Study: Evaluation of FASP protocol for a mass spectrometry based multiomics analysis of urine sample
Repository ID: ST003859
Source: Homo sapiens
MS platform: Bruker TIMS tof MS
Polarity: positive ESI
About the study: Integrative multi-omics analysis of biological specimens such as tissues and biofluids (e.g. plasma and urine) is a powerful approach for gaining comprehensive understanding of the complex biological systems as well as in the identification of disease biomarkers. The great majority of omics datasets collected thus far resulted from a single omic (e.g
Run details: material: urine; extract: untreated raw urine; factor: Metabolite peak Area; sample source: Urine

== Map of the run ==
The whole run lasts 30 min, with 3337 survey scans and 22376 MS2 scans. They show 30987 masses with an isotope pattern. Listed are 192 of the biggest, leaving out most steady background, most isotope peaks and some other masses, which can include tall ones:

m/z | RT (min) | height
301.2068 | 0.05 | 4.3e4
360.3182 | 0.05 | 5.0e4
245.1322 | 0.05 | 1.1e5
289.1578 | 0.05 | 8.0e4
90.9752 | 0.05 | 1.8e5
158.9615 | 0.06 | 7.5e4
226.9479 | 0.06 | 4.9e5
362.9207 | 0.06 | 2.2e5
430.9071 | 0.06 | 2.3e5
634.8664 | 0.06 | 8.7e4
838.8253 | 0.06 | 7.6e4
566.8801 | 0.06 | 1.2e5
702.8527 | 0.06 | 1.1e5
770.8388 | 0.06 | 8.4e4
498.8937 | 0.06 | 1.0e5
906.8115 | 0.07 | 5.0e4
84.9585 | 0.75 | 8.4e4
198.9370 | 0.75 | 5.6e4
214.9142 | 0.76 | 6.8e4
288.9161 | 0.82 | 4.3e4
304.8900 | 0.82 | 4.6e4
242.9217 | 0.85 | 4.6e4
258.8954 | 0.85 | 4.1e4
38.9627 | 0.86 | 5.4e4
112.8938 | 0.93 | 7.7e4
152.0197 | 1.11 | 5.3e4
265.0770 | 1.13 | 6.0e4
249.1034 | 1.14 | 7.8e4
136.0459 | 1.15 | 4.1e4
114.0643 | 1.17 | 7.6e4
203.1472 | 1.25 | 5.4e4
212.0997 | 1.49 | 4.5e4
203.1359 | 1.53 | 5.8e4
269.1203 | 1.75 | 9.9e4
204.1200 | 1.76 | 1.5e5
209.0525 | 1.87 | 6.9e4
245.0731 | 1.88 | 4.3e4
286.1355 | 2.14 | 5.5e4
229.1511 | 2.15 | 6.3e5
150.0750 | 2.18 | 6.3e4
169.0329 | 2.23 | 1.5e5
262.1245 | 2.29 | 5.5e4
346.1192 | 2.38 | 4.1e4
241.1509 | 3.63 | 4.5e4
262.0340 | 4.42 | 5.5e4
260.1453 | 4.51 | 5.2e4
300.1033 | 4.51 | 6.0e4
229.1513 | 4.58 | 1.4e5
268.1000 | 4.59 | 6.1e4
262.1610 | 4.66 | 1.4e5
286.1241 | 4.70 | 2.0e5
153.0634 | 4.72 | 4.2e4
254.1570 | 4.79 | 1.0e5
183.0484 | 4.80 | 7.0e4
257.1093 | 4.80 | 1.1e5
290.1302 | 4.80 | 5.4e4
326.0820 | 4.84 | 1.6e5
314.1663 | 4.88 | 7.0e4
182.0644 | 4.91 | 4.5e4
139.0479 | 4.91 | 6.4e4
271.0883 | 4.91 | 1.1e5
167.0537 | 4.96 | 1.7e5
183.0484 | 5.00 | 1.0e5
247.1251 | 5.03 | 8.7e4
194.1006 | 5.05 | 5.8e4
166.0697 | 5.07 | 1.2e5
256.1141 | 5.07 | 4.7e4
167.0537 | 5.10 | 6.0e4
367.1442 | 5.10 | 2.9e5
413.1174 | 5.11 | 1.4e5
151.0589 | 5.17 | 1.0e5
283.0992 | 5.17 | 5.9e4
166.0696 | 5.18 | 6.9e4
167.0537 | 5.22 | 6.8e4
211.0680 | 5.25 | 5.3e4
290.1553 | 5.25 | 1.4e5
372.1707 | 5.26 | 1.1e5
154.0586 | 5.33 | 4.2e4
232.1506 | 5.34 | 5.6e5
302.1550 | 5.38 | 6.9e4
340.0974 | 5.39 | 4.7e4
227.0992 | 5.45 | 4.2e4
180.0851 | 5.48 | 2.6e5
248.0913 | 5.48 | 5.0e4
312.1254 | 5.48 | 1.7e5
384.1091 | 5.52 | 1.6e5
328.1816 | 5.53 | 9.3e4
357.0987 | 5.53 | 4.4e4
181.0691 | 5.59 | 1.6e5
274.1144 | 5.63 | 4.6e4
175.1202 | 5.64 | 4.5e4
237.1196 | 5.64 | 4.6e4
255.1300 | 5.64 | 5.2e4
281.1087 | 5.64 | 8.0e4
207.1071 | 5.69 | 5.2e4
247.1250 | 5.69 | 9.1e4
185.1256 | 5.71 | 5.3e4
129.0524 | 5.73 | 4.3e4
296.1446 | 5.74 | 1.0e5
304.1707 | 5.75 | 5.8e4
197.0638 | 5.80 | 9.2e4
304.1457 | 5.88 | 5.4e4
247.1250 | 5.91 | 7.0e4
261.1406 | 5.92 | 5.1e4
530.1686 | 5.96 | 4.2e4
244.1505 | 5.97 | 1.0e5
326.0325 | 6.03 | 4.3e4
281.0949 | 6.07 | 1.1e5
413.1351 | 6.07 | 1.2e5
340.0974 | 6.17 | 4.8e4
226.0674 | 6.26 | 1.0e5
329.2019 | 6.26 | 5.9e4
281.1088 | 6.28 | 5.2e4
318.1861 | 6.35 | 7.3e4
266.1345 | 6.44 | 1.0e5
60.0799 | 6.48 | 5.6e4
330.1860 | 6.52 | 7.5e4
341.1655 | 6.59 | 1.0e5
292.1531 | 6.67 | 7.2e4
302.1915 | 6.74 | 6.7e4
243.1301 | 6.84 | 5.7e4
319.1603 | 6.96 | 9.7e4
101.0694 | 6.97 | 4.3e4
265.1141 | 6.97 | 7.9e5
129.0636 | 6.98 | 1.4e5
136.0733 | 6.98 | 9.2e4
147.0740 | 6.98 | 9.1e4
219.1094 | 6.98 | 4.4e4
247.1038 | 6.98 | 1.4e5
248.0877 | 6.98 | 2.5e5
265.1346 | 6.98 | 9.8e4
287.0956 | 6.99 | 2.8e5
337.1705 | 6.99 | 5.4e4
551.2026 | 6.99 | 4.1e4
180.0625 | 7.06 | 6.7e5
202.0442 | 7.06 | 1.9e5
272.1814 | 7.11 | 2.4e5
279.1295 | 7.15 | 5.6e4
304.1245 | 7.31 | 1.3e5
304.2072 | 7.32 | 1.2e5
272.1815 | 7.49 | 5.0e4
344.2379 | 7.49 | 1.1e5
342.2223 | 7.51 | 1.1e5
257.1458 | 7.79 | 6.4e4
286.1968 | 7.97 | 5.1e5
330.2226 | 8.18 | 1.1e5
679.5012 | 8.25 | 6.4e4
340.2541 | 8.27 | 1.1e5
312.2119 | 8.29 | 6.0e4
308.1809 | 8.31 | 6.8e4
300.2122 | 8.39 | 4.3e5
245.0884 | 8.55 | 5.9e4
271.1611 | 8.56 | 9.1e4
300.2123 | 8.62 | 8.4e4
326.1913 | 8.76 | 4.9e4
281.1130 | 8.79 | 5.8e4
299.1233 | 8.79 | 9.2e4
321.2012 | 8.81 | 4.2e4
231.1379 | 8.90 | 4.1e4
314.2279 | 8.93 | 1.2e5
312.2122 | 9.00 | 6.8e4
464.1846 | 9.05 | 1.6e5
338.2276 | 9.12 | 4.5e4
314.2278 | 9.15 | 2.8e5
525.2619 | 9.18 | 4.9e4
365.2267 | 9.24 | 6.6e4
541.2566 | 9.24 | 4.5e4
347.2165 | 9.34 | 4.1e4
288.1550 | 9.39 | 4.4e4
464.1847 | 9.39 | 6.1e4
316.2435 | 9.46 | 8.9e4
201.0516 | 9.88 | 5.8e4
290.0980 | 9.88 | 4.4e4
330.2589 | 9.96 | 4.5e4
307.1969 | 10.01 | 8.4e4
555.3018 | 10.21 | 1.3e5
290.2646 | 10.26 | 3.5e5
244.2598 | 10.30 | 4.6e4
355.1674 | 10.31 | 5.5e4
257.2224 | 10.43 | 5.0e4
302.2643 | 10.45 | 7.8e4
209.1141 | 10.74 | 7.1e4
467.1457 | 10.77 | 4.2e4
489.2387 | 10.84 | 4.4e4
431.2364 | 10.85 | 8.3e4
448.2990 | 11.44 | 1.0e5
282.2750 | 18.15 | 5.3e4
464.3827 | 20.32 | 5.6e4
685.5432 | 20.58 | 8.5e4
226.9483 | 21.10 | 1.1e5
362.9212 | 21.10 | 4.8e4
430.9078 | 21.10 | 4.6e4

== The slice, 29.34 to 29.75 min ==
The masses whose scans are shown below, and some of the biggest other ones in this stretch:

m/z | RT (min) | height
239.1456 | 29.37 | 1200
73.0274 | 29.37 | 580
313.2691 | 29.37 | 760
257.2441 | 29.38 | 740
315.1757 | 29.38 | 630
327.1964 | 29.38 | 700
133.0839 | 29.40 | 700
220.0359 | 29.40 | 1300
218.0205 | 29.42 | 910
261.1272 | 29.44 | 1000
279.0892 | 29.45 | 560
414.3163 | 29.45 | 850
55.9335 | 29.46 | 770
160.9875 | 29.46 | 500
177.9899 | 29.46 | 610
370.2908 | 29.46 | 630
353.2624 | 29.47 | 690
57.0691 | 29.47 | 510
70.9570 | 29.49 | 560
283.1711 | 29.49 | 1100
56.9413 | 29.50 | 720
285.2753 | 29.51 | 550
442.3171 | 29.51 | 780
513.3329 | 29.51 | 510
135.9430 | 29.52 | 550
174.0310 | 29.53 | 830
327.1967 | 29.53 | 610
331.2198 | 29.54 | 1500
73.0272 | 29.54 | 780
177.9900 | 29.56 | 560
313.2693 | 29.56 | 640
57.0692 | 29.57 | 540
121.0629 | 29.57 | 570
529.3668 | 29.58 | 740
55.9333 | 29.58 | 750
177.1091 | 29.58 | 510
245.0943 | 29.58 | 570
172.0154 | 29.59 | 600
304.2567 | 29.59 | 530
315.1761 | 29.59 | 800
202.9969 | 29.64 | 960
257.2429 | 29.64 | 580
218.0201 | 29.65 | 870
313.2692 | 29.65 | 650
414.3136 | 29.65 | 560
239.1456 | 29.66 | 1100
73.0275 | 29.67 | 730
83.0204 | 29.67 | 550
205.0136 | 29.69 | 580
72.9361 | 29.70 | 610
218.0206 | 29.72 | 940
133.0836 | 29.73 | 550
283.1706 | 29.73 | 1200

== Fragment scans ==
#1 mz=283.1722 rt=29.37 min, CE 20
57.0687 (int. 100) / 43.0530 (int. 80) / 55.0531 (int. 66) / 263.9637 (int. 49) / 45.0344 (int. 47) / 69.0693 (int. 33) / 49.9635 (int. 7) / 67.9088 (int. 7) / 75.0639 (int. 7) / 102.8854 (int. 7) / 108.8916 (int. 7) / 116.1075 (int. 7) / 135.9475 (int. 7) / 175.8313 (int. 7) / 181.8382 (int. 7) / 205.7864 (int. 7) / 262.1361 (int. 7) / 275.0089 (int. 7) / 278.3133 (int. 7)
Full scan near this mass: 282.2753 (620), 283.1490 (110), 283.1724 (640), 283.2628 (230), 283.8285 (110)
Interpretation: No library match. Formula candidates: C12H27O7+, score 0.65; C16H27O2S+, score 0.11. The first would be C12H26O7 as [M+H]+. If C12H27O7+: assigned ions: 69.0693 C5H9+, 57.0687 C4H9+, 55.0531 C4H7+, 45.0344 C2H5O+, 43.0530 C3H7+.

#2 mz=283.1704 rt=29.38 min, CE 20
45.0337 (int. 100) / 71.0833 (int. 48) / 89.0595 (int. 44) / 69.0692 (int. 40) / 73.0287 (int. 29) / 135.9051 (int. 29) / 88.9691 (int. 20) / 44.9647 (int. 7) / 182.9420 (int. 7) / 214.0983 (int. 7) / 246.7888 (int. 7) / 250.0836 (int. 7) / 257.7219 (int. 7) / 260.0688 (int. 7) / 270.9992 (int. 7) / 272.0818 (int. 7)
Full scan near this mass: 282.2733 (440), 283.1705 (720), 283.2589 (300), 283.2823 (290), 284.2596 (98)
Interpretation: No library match. Formula candidates: C16H27O2S+, score 0.58; C19H23O2+, score 0.23. The first would be C16H26O2S as [M+H]+. If C16H27O2S+: peaks explained: 88.9691 C2HO2S+, 73.0287 C3H5O2+, 71.0833 C5H11+, 69.0692 C5H9+, 45.0337 C2H5O+. The spectrum may be mixed.

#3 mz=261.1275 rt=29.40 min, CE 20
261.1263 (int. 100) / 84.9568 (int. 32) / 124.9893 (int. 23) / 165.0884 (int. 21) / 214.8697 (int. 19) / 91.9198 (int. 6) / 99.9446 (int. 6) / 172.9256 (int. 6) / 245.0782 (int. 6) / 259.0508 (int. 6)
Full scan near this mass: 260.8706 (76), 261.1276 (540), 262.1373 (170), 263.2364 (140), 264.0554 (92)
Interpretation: Tentative composition C10H22NaO6+. Another ion of the same compound would help confirm this.

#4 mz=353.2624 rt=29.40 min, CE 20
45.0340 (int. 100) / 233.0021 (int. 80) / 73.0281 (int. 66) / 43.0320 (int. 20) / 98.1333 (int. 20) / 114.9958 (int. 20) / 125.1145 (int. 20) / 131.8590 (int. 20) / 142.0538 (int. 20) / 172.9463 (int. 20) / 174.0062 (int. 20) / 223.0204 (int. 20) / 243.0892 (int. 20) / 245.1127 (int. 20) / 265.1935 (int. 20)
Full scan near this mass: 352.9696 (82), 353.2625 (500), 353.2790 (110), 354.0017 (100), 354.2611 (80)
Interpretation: Tentative composition C21H37O4+. Another ion of the same compound would help confirm this. Much of the strong signal is not assigned to this ion.

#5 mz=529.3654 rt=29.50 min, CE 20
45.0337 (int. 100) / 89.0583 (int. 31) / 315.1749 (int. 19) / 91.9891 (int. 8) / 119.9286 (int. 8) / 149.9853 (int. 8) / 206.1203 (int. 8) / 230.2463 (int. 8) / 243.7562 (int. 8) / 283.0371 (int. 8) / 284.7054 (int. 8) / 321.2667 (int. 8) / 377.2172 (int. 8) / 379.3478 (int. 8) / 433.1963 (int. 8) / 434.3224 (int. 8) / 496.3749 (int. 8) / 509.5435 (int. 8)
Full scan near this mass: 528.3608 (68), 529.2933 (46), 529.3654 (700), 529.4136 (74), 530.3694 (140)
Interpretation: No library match. Formula: undetermined. Fragments with one fitting formula: 89.0583 C4H9O2+, 45.0337 C2H5O+.

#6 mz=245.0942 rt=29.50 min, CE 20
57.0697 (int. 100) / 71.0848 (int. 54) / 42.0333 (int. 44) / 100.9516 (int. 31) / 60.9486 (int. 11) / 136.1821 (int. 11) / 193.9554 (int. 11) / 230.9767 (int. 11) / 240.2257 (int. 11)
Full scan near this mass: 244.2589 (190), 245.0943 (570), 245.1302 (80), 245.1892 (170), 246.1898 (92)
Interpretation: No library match. Formula candidates: C10H17N2O3S+, score 0.14. Fragments with one fitting formula: 71.0848 C5H11+, 57.0697 C4H9+, 42.0333 C2H4N+.

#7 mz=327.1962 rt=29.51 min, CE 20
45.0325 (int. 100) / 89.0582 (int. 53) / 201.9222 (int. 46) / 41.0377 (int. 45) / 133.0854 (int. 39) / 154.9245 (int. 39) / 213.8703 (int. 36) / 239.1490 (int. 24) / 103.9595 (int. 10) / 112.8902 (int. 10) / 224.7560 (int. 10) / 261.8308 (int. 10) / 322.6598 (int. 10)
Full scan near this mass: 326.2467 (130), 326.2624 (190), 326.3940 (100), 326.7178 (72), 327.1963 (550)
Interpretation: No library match. Formula: undetermined. Fragments with one fitting formula: 89.0582 C4H9O2+, 45.0325 C2H5O+, 41.0377 C3H5+.

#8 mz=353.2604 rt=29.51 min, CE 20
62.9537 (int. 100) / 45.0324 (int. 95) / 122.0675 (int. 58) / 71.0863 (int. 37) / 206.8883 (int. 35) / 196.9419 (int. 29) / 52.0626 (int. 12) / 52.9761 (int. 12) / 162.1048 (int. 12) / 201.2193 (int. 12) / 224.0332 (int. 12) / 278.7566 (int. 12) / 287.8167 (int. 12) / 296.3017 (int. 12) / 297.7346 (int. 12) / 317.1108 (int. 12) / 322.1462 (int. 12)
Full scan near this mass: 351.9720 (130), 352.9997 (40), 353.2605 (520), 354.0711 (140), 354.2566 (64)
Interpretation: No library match. Formula: undetermined. Fragments with one fitting formula: 71.0863 C5H11+, 45.0324 C2H5O+.

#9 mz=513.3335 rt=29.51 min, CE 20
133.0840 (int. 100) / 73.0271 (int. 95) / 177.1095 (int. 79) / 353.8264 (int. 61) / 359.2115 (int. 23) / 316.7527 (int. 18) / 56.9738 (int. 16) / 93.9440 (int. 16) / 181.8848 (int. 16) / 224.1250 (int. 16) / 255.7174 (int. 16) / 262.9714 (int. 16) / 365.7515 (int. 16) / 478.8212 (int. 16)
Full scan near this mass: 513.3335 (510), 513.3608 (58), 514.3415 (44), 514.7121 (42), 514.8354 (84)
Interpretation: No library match. Formula candidates: C27H49N2O5S+, score 0.08. Fragments with one fitting formula: 73.0271 C3H5O2+.

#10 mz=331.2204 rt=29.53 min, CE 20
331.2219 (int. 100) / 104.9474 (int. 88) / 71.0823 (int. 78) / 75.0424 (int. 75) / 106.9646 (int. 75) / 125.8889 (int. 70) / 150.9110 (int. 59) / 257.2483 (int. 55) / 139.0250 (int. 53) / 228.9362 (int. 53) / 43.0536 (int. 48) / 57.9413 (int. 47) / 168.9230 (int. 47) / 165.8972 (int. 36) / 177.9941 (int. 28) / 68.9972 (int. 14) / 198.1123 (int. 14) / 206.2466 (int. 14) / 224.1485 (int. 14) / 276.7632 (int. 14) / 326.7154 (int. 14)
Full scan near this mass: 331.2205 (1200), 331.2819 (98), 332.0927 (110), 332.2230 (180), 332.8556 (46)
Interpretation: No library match. Formula: undetermined. Fragments with one fitting formula: 75.0424 C3H7O2+, 43.0536 C3H7+.

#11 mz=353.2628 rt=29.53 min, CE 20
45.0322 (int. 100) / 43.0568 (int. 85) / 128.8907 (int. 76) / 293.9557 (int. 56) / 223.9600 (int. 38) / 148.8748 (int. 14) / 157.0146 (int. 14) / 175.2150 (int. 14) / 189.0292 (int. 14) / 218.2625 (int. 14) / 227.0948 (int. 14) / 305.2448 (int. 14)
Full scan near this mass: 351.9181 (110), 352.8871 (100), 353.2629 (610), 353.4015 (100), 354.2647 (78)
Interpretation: Tentative composition C21H37O4+. Another ion of the same compound would help confirm this. Much of the strong signal is not assigned to this ion.

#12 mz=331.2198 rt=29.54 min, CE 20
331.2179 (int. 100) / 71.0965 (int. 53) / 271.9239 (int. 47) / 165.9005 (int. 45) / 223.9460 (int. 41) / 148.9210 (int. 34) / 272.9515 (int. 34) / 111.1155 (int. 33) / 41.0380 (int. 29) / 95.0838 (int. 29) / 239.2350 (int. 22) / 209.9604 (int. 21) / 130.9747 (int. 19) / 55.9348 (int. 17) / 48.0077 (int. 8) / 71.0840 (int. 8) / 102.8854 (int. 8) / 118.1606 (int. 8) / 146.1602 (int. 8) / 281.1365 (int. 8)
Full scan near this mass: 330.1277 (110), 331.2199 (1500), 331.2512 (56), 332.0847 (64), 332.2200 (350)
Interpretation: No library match. Formula: undetermined. Fragments with one fitting formula: 111.1155 C8H15+, 71.0840 C5H11+, 41.0380 C3H5+.

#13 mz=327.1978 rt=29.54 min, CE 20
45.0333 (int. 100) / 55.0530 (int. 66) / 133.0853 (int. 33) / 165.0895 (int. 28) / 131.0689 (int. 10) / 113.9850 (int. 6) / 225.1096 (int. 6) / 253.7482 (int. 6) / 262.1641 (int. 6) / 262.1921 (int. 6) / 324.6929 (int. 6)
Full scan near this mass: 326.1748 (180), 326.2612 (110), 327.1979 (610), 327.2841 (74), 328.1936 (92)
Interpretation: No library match. Formula candidates: C14H31O8+, score 0.49. Fragments with one fitting formula: 55.0530 C4H7+, 45.0333 C2H5O+.

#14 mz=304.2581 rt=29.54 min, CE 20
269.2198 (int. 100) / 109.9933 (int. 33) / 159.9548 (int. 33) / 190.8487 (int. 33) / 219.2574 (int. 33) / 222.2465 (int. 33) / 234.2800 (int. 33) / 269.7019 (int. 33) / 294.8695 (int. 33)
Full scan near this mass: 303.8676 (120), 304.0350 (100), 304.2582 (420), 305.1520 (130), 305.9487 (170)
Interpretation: Tentative composition C18H35NNaO+. Another ion of the same compound would help confirm this. The spectrum may be mixed.

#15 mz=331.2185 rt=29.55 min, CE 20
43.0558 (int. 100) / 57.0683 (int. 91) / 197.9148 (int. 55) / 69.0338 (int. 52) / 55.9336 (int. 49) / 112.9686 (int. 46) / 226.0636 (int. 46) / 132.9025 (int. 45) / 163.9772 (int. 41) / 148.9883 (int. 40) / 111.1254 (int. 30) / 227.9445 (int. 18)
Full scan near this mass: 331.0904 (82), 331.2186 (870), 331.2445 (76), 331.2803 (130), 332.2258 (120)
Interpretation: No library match. Formula: undetermined. Fragments with one fitting formula: 57.0683 C4H9+, 43.0558 C3H7+.

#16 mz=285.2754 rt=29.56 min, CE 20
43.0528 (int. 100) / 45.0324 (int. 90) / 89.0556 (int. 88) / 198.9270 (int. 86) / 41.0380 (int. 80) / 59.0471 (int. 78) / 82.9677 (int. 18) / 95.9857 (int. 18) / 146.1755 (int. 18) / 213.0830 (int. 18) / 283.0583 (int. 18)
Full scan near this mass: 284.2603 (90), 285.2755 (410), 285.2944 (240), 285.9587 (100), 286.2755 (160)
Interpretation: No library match. Formula: undetermined. Fragments with one fitting formula: 59.0471 C3H7O+, 45.0324 C2H5O+, 43.0528 C3H7+, 41.0380 C3H5+. The spectrum may be mixed.

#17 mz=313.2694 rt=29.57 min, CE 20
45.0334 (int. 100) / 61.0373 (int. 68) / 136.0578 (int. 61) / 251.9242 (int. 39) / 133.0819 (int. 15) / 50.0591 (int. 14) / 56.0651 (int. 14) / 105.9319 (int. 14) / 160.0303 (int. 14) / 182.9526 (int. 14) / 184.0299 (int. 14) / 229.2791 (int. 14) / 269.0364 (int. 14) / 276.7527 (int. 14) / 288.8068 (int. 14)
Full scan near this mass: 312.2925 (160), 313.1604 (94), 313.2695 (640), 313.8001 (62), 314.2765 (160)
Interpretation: Tentative composition C19H37O3+. A better scan would help confirm this. Much of the strong signal is not assigned to this ion.

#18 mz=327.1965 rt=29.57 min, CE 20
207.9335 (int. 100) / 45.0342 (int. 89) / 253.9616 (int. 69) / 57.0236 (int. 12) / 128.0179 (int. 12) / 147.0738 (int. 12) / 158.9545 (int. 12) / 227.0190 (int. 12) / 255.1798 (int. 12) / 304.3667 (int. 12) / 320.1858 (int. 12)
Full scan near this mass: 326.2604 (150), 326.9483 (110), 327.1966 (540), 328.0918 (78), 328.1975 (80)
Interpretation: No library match. Formula: undetermined. Fragments with one fitting formula: 147.0738 C5H11N2O3+, 45.0342 C2H5O+.

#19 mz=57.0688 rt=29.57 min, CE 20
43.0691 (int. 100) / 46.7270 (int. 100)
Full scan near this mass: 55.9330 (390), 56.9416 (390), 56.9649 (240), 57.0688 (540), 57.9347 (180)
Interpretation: Tentative composition C4H9+. Possibly formed in the source. The spectrum may be mixed.

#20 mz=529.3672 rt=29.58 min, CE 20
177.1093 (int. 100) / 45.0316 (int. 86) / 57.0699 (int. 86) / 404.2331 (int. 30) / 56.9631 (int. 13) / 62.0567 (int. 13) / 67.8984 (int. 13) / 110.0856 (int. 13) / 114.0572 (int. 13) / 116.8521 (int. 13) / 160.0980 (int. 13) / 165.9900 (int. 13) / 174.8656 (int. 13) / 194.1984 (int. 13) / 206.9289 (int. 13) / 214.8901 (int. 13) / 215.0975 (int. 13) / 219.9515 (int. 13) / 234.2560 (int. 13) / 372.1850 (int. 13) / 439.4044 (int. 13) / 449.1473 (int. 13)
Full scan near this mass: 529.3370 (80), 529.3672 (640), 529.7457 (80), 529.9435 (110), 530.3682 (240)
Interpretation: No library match. Formula: undetermined. Fragments with one fitting formula: 57.0699 C4H9+, 45.0316 C2H5O+.

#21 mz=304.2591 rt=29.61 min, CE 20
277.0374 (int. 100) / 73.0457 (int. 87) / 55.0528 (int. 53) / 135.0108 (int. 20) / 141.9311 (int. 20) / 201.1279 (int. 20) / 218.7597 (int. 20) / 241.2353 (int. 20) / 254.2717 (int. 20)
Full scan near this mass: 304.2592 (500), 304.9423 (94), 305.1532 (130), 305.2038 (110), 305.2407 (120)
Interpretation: Tentative composition C18H35NNaO+. Another ion of the same compound would help confirm this. Much of the strong signal is not assigned to this ion.

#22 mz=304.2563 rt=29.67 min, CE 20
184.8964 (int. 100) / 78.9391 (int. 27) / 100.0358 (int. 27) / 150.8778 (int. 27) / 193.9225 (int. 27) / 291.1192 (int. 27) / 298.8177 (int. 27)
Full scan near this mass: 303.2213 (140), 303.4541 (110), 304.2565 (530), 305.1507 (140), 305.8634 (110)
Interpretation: Tentative composition C18H35NNaO+. Another ion of the same compound would help confirm this. Much of the strong signal is not assigned to this ion.

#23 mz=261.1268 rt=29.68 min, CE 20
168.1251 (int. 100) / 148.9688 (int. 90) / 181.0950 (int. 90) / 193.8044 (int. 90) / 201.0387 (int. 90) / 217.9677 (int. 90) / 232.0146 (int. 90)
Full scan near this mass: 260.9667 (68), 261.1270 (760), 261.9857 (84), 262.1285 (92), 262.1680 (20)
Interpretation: Composition C10H22NaO6+; not identified further. Another ion of the same compound would help confirm this. Much of the strong signal is not assigned to this ion.

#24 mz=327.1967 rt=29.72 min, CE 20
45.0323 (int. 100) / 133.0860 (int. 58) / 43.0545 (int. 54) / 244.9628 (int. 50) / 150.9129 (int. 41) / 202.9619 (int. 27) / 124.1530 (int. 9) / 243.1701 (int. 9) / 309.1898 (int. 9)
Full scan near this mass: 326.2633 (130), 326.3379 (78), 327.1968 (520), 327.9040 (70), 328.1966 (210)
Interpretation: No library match. Formula candidates: C21H27O3+, score 0.38; C14H31O8+, score 0.34; C18H31O3S+, score 0.20. Fragments with one fitting formula: 45.0323 C2H5O+, 43.0545 C3H7+.

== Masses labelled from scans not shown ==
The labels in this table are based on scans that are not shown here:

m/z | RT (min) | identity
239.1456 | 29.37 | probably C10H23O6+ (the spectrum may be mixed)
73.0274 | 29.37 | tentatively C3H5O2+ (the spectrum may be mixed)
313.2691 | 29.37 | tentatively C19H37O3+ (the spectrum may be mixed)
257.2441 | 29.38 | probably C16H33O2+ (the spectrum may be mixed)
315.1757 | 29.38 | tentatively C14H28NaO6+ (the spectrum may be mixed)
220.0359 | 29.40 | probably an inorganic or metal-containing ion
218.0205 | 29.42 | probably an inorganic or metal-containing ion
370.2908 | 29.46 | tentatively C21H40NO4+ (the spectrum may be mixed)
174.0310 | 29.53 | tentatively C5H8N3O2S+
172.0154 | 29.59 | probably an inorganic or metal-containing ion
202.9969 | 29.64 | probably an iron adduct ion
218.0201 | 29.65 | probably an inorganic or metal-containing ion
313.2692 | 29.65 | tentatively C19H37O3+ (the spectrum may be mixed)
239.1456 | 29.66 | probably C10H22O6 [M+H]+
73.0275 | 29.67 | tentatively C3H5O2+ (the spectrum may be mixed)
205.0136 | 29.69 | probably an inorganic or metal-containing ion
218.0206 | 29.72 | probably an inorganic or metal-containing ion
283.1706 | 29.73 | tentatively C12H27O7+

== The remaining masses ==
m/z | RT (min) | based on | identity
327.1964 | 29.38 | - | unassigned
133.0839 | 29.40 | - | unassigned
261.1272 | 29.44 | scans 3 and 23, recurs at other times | tentatively C10H22NaO6+ (perhaps background, or a peak's tail)
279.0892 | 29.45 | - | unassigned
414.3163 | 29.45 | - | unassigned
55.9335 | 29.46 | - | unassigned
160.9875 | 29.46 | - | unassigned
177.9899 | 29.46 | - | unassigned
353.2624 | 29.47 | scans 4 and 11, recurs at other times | tentatively C21H37O4+ (the spectrum may be mixed) (perhaps background, or a peak's tail)
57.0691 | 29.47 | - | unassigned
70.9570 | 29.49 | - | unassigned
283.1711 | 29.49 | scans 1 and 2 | unassigned
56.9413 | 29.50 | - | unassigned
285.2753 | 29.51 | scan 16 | unassigned
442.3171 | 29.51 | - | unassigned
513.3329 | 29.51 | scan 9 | unassigned
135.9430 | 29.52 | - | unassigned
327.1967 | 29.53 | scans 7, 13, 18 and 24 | unassigned
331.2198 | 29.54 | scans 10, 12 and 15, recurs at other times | unassigned (perhaps background, or a peak's tail)
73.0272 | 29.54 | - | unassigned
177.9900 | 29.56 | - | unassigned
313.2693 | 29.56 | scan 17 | tentatively C19H37O3+ (the spectrum may be mixed)
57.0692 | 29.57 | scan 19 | tentatively C4H9+ (the spectrum may be mixed)
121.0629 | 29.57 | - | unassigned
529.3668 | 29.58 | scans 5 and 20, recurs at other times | unassigned (perhaps background, or a peak's tail)
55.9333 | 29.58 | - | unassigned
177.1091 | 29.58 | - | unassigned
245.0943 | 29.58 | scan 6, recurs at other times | unassigned (perhaps background, or a peak's tail)
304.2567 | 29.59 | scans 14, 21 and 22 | tentatively C18H35NNaO+ (the spectrum may be mixed)
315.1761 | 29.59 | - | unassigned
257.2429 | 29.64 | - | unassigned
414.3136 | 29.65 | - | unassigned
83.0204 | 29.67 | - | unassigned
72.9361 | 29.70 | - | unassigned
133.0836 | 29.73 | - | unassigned